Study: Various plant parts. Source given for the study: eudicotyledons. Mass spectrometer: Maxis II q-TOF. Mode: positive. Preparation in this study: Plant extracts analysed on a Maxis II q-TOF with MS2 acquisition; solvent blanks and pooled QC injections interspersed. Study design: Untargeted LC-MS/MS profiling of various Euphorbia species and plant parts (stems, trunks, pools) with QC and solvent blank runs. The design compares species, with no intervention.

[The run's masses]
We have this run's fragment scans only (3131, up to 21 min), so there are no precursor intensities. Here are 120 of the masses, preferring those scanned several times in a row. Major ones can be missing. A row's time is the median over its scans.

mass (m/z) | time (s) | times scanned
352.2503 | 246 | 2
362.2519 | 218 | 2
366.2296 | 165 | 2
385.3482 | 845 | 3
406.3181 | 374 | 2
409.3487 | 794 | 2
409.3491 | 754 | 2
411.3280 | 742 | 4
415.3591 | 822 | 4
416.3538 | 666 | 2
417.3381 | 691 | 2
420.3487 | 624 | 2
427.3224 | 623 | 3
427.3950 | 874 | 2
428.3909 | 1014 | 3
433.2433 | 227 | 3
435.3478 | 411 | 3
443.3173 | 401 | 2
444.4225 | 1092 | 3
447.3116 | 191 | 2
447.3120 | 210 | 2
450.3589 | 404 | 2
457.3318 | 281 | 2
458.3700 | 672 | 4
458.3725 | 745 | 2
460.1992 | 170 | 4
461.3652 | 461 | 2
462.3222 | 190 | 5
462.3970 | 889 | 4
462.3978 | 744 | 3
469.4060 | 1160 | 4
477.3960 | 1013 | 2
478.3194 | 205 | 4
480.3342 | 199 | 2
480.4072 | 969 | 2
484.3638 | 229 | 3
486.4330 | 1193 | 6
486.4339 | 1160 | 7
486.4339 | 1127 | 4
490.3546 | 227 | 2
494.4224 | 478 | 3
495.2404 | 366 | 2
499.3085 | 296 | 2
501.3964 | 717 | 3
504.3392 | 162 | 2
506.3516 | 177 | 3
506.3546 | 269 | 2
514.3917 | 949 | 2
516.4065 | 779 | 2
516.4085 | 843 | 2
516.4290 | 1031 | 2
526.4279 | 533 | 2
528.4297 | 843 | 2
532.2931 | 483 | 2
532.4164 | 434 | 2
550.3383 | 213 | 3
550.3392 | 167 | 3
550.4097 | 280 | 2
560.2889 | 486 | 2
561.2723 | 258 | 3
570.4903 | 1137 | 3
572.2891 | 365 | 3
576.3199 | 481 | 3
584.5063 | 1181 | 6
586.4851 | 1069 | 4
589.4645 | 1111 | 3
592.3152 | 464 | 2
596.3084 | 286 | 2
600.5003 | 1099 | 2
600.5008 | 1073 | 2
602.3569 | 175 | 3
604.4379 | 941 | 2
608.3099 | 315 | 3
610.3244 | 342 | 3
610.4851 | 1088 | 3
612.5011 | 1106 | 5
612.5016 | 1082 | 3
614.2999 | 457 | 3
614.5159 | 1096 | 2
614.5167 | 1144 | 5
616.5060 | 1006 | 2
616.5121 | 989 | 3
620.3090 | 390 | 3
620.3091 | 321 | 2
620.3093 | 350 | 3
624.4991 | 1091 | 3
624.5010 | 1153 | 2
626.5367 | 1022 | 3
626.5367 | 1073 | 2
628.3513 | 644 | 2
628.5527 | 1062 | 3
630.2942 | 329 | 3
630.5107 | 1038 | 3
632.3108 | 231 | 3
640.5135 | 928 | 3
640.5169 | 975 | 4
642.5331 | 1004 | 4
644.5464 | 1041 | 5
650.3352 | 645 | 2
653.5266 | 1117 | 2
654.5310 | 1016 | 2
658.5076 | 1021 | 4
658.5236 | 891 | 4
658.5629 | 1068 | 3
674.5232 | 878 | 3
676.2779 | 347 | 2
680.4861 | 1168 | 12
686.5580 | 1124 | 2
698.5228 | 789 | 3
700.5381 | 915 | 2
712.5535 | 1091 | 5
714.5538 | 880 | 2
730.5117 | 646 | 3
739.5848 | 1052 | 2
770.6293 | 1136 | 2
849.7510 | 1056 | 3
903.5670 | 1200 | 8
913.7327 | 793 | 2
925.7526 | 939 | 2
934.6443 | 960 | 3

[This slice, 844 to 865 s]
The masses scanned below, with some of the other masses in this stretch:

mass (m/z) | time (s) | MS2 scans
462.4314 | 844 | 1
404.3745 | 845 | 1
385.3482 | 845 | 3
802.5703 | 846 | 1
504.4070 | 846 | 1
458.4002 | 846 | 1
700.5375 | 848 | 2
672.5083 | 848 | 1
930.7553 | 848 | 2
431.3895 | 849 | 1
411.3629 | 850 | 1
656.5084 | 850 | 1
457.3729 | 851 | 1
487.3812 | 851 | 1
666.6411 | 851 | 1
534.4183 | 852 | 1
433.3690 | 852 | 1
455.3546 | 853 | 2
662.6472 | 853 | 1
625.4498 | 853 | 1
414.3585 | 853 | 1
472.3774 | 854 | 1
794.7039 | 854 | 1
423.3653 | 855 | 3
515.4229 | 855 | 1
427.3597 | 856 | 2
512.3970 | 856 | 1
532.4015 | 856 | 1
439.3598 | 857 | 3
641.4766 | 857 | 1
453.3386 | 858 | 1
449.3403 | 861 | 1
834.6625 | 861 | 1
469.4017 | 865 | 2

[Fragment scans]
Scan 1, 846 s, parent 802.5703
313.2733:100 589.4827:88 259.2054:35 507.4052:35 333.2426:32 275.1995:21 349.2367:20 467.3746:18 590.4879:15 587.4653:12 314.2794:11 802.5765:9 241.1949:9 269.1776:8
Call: Formula: undetermined. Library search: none.

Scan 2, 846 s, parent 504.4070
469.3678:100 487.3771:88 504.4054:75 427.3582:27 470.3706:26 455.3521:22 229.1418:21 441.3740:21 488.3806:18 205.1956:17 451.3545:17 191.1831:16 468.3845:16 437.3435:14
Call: Ion formula C31H54NO4+; adduct and structure open. Confidence 1.00.
Annotated peaks: 205.1956: C15H25+; 427.3582: C29H47O2+ (loss of C2H7NO2); 437.3435: C30H45O2+; 441.3740: C30H49O2+ (loss of CH5NO2); 451.3545: C31H47O2+ (loss of 2 H2O + NH3); 455.3521: C30H47O3+; 468.3845: C31H50NO2+ (loss of 2 H2O); 469.3678: C31H49O3+ (loss of H2O + NH3); 487.3771: C31H51O4+ (loss of NH3); 504.4054: C31H54NO4+ precursor

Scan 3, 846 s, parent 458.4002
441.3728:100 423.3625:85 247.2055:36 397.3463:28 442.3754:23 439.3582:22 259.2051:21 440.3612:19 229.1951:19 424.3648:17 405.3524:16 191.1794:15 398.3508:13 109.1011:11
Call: Ion formula C30H52NO2+; adduct and structure open. Confidence 1.00.
Annotated peaks: 109.1011: C8H13+; 229.1951: C17H25+; 247.2055: C17H27O+; 259.2051: C18H27O+ (loss of C12H25NO); 397.3463: C28H45O+ (loss of C2H7NO); 405.3524: C30H45+ (loss of 2 H2O + NH3); 423.3625: C30H47O+ (loss of H2O + NH3); 441.3728: C30H49O2+ (loss of NH3)

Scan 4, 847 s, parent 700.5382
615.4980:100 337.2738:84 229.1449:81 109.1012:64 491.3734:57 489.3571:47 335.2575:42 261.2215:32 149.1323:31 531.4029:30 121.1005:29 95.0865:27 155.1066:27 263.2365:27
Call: Small ions: 109.1012 C8H13+. Formula: undetermined. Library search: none.

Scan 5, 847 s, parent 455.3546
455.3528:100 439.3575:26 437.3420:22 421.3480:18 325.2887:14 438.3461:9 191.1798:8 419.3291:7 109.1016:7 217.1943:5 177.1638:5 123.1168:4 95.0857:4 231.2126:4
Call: Ion formula C30H47O3+; adduct and structure open. Confidence 1.00.
Annotated peaks: 95.0857: C7H11+; 109.1016: C8H13+; 177.1638: C13H21+; 217.1943: C16H25+; 325.2887: C24H37+ (loss of C6H10O3); 419.3291: C30H43O+ (loss of 2 H2O); 437.3420: C30H45O2+ (loss of H2O); 455.3528: C30H47O3+ precursor

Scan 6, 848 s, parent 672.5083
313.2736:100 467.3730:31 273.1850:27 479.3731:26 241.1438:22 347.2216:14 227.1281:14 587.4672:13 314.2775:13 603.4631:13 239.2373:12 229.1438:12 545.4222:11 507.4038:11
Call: Ranked ion formulas (unconfirmed): C37H70NO9+, score 0.59. Assuming C37H70NO9+: fragments: 545.4222 C34H57O5+, 507.4038 C31H55O5+, 479.3731 C29H51O5+, 467.3730 C28H51O5+, 347.2216 C21H31O4+, 313.2736 C19H37O3+, 273.1850 C18H25O2+, 241.1438 C13H21O4+, 239.2373 C16H31O+, 229.1438 C12H21O4+, 227.1281 C12H19O4+. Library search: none.

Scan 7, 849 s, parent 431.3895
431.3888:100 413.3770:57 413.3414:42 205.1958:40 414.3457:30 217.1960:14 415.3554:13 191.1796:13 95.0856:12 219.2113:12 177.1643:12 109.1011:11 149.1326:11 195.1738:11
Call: C29H51O2+; most likely C29H50O2 as [M+H]+. No structure assigned. Confidence 0.83.
Annotated peaks: 95.0856: C7H11+; 109.1011: C8H13+; 177.1643: C13H21+; 195.1738: C13H23O+; 205.1958: C15H25+; 217.1960: C16H25+; 219.2113: C16H27+; 413.3770: C29H49O+ (loss of H2O); 415.3554: C28H47O2+ (loss of CH4); 431.3888: C29H51O2+ precursor

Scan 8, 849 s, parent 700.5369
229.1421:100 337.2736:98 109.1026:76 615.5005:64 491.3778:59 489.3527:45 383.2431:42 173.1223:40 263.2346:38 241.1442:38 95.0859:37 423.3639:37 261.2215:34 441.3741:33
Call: Small ions: 95.0859 C7H11+. Formula: undetermined. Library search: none.

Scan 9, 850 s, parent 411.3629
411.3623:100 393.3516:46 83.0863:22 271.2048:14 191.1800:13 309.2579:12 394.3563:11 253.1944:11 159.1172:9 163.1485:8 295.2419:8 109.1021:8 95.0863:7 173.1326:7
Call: Ion formula C29H47O+; adduct and structure open. Confidence 1.00. Class: Steroids and steroid derivatives.
Annotated peaks: 83.0863: C6H11+; 95.0863: C7H11+; 109.1021: C8H13+; 159.1172: C12H15+; 173.1326: C13H17+; 253.1944: C19H25+ (loss of C10H22O); 271.2048: C19H27O+ (loss of C10H20); 295.2419: C22H31+ (loss of C7H16O); 309.2579: C23H33+ (loss of C6H14O); 393.3516: C29H45+ (loss of H2O); 411.3623: C29H47O+ precursor

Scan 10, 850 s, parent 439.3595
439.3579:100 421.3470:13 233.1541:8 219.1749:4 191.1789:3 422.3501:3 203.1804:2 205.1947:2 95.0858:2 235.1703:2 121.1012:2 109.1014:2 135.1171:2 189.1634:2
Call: Ion formula C30H47O2+; adduct and structure open. Confidence 1.00. Class: Prenol lipids.
Annotated peaks: 95.0858: C7H11+; 109.1014: C8H13+; 205.1947: C15H25+; 219.1749: C15H23O+; 233.1541: C15H21O2+; 235.1703: C15H23O2+; 421.3470: C30H45O+ (loss of H2O); 439.3579: C30H47O2+ precursor

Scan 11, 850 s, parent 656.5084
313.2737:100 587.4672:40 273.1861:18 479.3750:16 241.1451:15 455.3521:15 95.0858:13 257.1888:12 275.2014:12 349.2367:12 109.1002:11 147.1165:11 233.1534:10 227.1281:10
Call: C37H70NO8+; most likely C37H66O8 as [M+NH4]+. No structure assigned. Confidence 0.72.
Annotated peaks: 95.0858: C7H11+; 109.1002: C8H13+; 147.1165: C11H15+; 227.1281: C12H19O4+; 233.1534: C15H21O2+; 241.1451: C16H19NO+•; 257.1888: C18H25O+; 273.1861: C18H25O2+; 275.2014: C18H27O2+; 313.2737: C19H37O3+; 349.2367: C21H33O4+; 479.3750: C29H51O5+ (loss of C8H19NO3)

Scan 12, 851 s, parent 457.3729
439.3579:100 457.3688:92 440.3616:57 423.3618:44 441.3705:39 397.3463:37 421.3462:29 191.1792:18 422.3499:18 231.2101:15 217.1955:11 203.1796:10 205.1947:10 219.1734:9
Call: Formula: undetermined. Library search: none.

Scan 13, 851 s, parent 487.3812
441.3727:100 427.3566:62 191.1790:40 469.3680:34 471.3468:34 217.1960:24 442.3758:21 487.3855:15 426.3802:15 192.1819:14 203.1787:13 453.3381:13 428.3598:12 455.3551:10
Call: Ion formula C31H51O4+; adduct and structure open. Confidence 0.99.
Annotated peaks: 217.1960: C16H25+; 427.3566: C29H47O2+ (loss of C2H4O2); 441.3727: C30H49O2+ (loss of CH2O2); 453.3381: C30H45O3+; 469.3680: C31H49O3+ (loss of H2O); 471.3468: C30H47O4+ (loss of CH4)

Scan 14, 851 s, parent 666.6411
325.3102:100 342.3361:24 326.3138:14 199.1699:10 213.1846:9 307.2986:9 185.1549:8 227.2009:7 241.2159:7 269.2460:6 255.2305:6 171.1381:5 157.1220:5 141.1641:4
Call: Ranked ion formulas (unconfirmed): C42H84NO4+, score 0.79. Assuming C42H84NO4+: assigned ions: 342.3361 C21H44NO2+, 325.3102 C21H41O2+, 307.2986 C21H39O+, 269.2460 C17H33O2+, 255.2305 C16H31O2+, 241.2159 C15H29O2+, 227.2009 C14H27O2+, 213.1846 C13H25O2+, 199.1699 C12H23O2+, 171.1381 C10H19O2+, 157.1220 C9H17O2+. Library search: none.

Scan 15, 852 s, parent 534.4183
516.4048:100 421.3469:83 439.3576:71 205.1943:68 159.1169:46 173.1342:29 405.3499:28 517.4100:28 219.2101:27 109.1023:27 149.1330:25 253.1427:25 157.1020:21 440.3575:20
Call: Ion formula C32H56NO5+; adduct and structure open. Confidence 0.97.
Annotated peaks: 157.1020: C12H13+; 159.1169: C12H15+; 205.1943: C15H25+; 219.2101: C16H27+; 253.1427: C14H21O4+; 405.3499: C30H45+; 421.3469: C30H45O+; 439.3576: C30H47O2+; 516.4048: C32H54NO4+ (loss of H2O)

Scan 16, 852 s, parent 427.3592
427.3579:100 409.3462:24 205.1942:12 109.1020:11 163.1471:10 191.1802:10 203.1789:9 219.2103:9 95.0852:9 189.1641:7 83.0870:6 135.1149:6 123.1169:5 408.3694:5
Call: Ion formula C29H47O2+; adduct and structure open. Confidence 0.99.
Annotated peaks: 95.0852: C7H11+; 109.1020: C8H13+; 205.1942: C15H25+; 219.2103: C16H27+; 409.3462: C29H45O+ (loss of H2O); 427.3579: C29H47O2+ precursor

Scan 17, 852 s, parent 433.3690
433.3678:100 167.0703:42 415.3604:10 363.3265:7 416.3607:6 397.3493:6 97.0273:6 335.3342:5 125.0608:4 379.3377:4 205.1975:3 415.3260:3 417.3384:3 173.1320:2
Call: C28H49O3+; most likely C28H48O3 as [M+H]+. No structure assigned. This scan alone may not settle the call. Confidence 0.78.
Annotated peaks: 167.0703: C9H11O3+; 173.1320: C13H17+; 363.3265: C24H43O2+ (loss of C4H6O); 379.3377: C28H43+ (loss of 3 H2O); 417.3384: C27H45O3+ (loss of CH4); 433.3678: C28H49O3+ precursor

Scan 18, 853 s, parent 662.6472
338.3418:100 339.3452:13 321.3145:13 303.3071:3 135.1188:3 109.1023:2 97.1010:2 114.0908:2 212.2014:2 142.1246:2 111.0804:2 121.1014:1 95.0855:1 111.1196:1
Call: Ranked ion formulas (unconfirmed): C43H84NO3+, score 0.56. Top candidate: [M+H]+ of C43H83NO3. Assuming C43H84NO3+: fragments: 338.3418 C22H44NO+, 321.3145 C22H41O+. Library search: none.

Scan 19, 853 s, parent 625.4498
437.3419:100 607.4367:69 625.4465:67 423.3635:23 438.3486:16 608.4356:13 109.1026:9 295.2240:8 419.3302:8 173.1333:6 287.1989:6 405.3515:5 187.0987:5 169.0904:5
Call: Ion formula probably C39H61O6+. Confidence 0.57.
Ranked candidates for C39H60O6 [M+H]+: CC=C(C)C(=O)OC1CC(C)(C)CC2C3=CCC4C5(C)CCC(OC(=O)CCC)C(C)(C)C5CCC4(C)C3(C)CCC12C(=O)O (18%); CCCC(=O)OC1CCC2(C)C(CCC3(C)C2CC=C2C4CC(C)(C)CC(OC(=O)C=C(C)C)C4(C(=O)O)CCC23C)C1(C)C (14%); CC=C(C)C(=O)OC1CC(C)(C)CC2C3=CCC4C5(C)CCC(OC(=O)C(C)C)C(C)(C)C5CCC4(C)C3(C)CCC12C(=O)O (11%); CC(C)=CC(=O)OC1CC(C)(C)CC2C3=CCC4C5(C)CCC(OC(=O)C(C)C)C(C)(C)C5CCC4(C)C3(C)CCC12C(=O)O (11%); none of these (46%)
Annotated peaks: 173.1333: C13H17+; 287.1989: C19H27O2+; 405.3515: C30H45+; 419.3302: C30H43O+; 423.3635: C30H47O+; 437.3419: C30H45O2+ (loss of C9H16O4); 438.3486: C30H46O2+•; 607.4367: C39H59O5+ (loss of H2O); 625.4465: C39H61O6+ precursor

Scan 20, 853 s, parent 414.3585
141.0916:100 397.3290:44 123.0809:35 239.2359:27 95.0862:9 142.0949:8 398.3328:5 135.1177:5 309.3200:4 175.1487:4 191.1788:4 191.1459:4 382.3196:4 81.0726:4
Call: Ion formula C24H48NO4+; adduct and structure open. Confidence 1.00.
Annotated peaks: 95.0862: C7H11+; 123.0809: C8H11O+; 141.0916: C8H13O2+; 239.2359: C16H31O+ (loss of C8H17NO3); 397.3290: C24H45O4+ (loss of NH3)

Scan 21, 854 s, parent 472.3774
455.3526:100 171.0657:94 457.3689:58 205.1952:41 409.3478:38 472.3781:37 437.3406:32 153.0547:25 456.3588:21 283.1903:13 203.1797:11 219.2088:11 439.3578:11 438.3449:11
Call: Ion formula probably C30H50NO3+. This scan alone may not settle the call. Confidence 0.55.
Annotated peaks: 153.0547: C8H9O3+; 205.1952: C15H25+; 409.3478: C29H45O+ (loss of CH5NO2); 437.3406: C30H45O2+ (loss of H2O + NH3); 455.3526: C30H47O3+ (loss of NH3); 472.3781: C30H50NO3+ precursor

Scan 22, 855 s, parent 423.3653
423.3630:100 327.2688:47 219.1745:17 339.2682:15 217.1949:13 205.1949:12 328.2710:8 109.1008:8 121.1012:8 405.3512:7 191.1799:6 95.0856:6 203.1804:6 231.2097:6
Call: Ion formula probably C30H47O+. Confidence 0.88.
Annotated peaks: 95.0856: C7H11+; 109.1008: C8H13+; 205.1949: C15H25+; 217.1949: C16H25+; 219.1745: C15H23O+; 231.2097: C17H27+ (loss of C13H20O); 327.2688: C23H35O+ (loss of C7H12); 339.2682: C24H35O+ (loss of C6H12); 405.3512: C30H45+ (loss of H2O); 423.3630: C30H47O+ precursor

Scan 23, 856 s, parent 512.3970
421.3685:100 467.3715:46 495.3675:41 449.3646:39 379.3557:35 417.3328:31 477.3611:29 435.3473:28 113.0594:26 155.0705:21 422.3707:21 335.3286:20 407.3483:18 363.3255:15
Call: C29H54NO6+; most likely C29H50O6 as [M+NH4]+. No structure assigned. Confidence 0.84.
Annotated peaks: 113.0594: C6H9O2+; 155.0705: C8H11O3+; 363.3255: C24H43O2+ (loss of C5H11NO4); 379.3557: C25H47O2+ (loss of C4H7NO4); 421.3685: C27H49O3+ (loss of C2H5NO3); 435.3473: C27H47O4+ (loss of C2H7NO2); 449.3646: C28H49O4+ (loss of CH5NO2); 467.3715: C28H51O5+ (loss of CH3NO); 495.3675: C29H51O6+ (loss of NH3)

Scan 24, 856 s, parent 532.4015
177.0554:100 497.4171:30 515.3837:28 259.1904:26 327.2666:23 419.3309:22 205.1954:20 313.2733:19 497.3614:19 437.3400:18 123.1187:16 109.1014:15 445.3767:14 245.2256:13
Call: Ion formula probably C32H54NO5+. Confidence 0.63.
Annotated peaks: 109.1014: C8H13+; 177.0554: C10H9O3+; 205.1954: C15H25+; 245.2256: C18H29+; 259.1904: C14H27O4+; 313.2733: C19H37O3+; 327.2666: C23H35O+; 419.3309: C30H43O+; 437.3400: C30H45O2+; 497.3614: C32H49O4+ (loss of H2O + NH3)

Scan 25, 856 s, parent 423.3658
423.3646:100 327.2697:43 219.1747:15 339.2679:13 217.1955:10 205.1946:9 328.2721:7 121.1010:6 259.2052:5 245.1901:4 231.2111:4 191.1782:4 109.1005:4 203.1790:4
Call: C30H47O+; most likely C30H46O as [M+H]+. No structure assigned. Confidence 0.85.
Annotated peaks: 109.1005: C8H13+; 205.1946: C15H25+; 217.1955: C16H25+; 219.1747: C15H23O+; 231.2111: C17H27+ (loss of C13H20O); 245.1901: C17H25O+ (loss of C13H22); 259.2052: C18H27O+ (loss of C12H20); 327.2697: C23H35O+ (loss of C7H12); 339.2679: C24H35O+ (loss of C6H12); 423.3646: C30H47O+ precursor

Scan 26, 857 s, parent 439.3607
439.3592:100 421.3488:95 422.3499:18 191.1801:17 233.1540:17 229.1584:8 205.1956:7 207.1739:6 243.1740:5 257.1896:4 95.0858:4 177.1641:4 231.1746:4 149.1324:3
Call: Ion formula C30H47O2+; adduct and structure open. Confidence 1.00. Class: Prenol lipids.
Annotated peaks: 205.1956: C15H25+; 207.1739: C14H23O+; 229.1584: C16H21O+; 233.1540: C15H21O2+; 243.1740: C17H23O+ (loss of C13H24O); 257.1896: C18H25O+ (loss of C12H22O); 421.3488: C30H45O+ (loss of H2O); 439.3592: C30H47O2+ precursor

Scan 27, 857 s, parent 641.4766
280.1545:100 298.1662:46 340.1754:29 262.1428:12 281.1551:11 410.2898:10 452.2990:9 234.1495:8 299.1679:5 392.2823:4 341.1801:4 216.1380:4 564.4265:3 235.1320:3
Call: Ion formula probably C35H65N2O8+. Confidence 0.67.
Annotated peaks: 234.1495: C14H20NO2+; 262.1428: C15H20NO3+; 280.1545: C15H22NO4+; 298.1662: C15H24NO5+; 340.1754: C17H26NO6+; 410.2898: C23H40NO5+; 452.2990: C25H42NO6+ (loss of C10H23NO2)

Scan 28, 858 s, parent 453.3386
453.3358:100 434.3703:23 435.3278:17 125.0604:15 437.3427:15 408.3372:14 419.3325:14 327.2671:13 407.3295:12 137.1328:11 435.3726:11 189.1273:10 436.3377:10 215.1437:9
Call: Ion formula C30H45O3+; adduct and structure open. Confidence 0.95.
Annotated peaks: 125.0604: C7H9O2+; 137.1328: C10H17+; 189.1273: C13H17O+; 215.1437: C15H19O+; 327.2671: C23H35O+ (loss of C7H10O2); 407.3295: C29H43O+ (loss of CH2O2); 408.3372: C29H44O+•; 435.3278: C30H43O2+ (loss of H2O); 453.3358: C30H45O3+ precursor

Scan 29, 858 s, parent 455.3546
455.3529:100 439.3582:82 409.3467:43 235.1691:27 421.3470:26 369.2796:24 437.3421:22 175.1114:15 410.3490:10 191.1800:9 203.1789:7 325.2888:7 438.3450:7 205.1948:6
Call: Ion formula C30H47O3+; adduct and structure open. Confidence 1.00.
Annotated peaks: 175.1114: C12H15O+; 205.1948: C15H25+; 235.1691: C15H23O2+; 325.2888: C24H37+ (loss of C6H10O3); 369.2796: C25H37O2+ (loss of C5H10O); 409.3467: C29H45O+ (loss of CH2O2); 437.3421: C30H45O2+ (loss of H2O); 455.3529: C30H47O3+ precursor

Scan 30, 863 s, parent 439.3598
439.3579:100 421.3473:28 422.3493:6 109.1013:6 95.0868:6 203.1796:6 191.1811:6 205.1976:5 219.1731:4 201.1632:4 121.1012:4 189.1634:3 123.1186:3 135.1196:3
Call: Ion formula C30H47O2+; adduct and structure open. Confidence 1.00. Class: Prenol lipids.
Annotated peaks: 109.1013: C8H13+; 201.1632: C15H21+; 219.1731: C15H23O+; 421.3473: C30H45O+ (loss of H2O); 439.3579: C30H47O2+ precursor

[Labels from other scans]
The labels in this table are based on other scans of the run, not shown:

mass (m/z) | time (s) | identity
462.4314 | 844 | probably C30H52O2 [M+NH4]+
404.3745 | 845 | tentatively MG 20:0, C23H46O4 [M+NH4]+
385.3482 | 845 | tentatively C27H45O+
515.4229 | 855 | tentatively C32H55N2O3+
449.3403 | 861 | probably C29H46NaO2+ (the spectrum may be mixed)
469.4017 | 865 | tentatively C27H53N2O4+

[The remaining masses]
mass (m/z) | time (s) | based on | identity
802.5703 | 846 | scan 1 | not assigned
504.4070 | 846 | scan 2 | C31H54NO4+
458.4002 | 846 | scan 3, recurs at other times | C30H52NO2+ (perhaps background, or a peak's tail)
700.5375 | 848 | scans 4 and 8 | not assigned
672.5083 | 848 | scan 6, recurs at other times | not assigned (perhaps background, or a peak's tail)
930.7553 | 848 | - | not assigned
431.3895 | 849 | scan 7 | probably C29H50O2 [M+H]+
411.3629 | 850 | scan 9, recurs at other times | C29H47O+ (perhaps background, or a peak's tail)
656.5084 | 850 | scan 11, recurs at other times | probably C37H66O8 [M+NH4]+ (perhaps background, or a peak's tail)
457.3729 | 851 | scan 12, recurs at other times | not assigned (perhaps background, or a peak's tail)
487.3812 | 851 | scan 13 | C31H51O4+
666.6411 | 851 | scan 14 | not assigned
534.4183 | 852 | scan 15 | C32H56NO5+
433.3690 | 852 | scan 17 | probably C28H48O3 [M+H]+
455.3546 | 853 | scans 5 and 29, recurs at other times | C30H47O3+ (perhaps background, or a peak's tail)
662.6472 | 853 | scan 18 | not assigned
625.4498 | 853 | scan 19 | tentatively C39H61O6+
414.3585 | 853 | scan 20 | C24H48NO4+
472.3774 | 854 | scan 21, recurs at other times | tentatively C30H50NO3+ (perhaps background, or a peak's tail)
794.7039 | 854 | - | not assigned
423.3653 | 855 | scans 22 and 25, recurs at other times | probably C30H46O [M+H]+ (perhaps background, or a peak's tail)
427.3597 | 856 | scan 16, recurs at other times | C29H47O2+ (perhaps background, or a peak's tail)
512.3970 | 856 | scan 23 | probably C29H50O6 [M+NH4]+
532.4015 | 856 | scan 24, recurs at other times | tentatively C32H54NO5+ (perhaps background, or a peak's tail)
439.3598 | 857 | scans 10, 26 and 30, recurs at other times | C30H47O2+ (perhaps background, or a peak's tail)
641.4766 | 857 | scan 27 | tentatively C35H65N2O8+
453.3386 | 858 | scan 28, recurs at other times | C30H45O3+ (perhaps background, or a peak's tail)
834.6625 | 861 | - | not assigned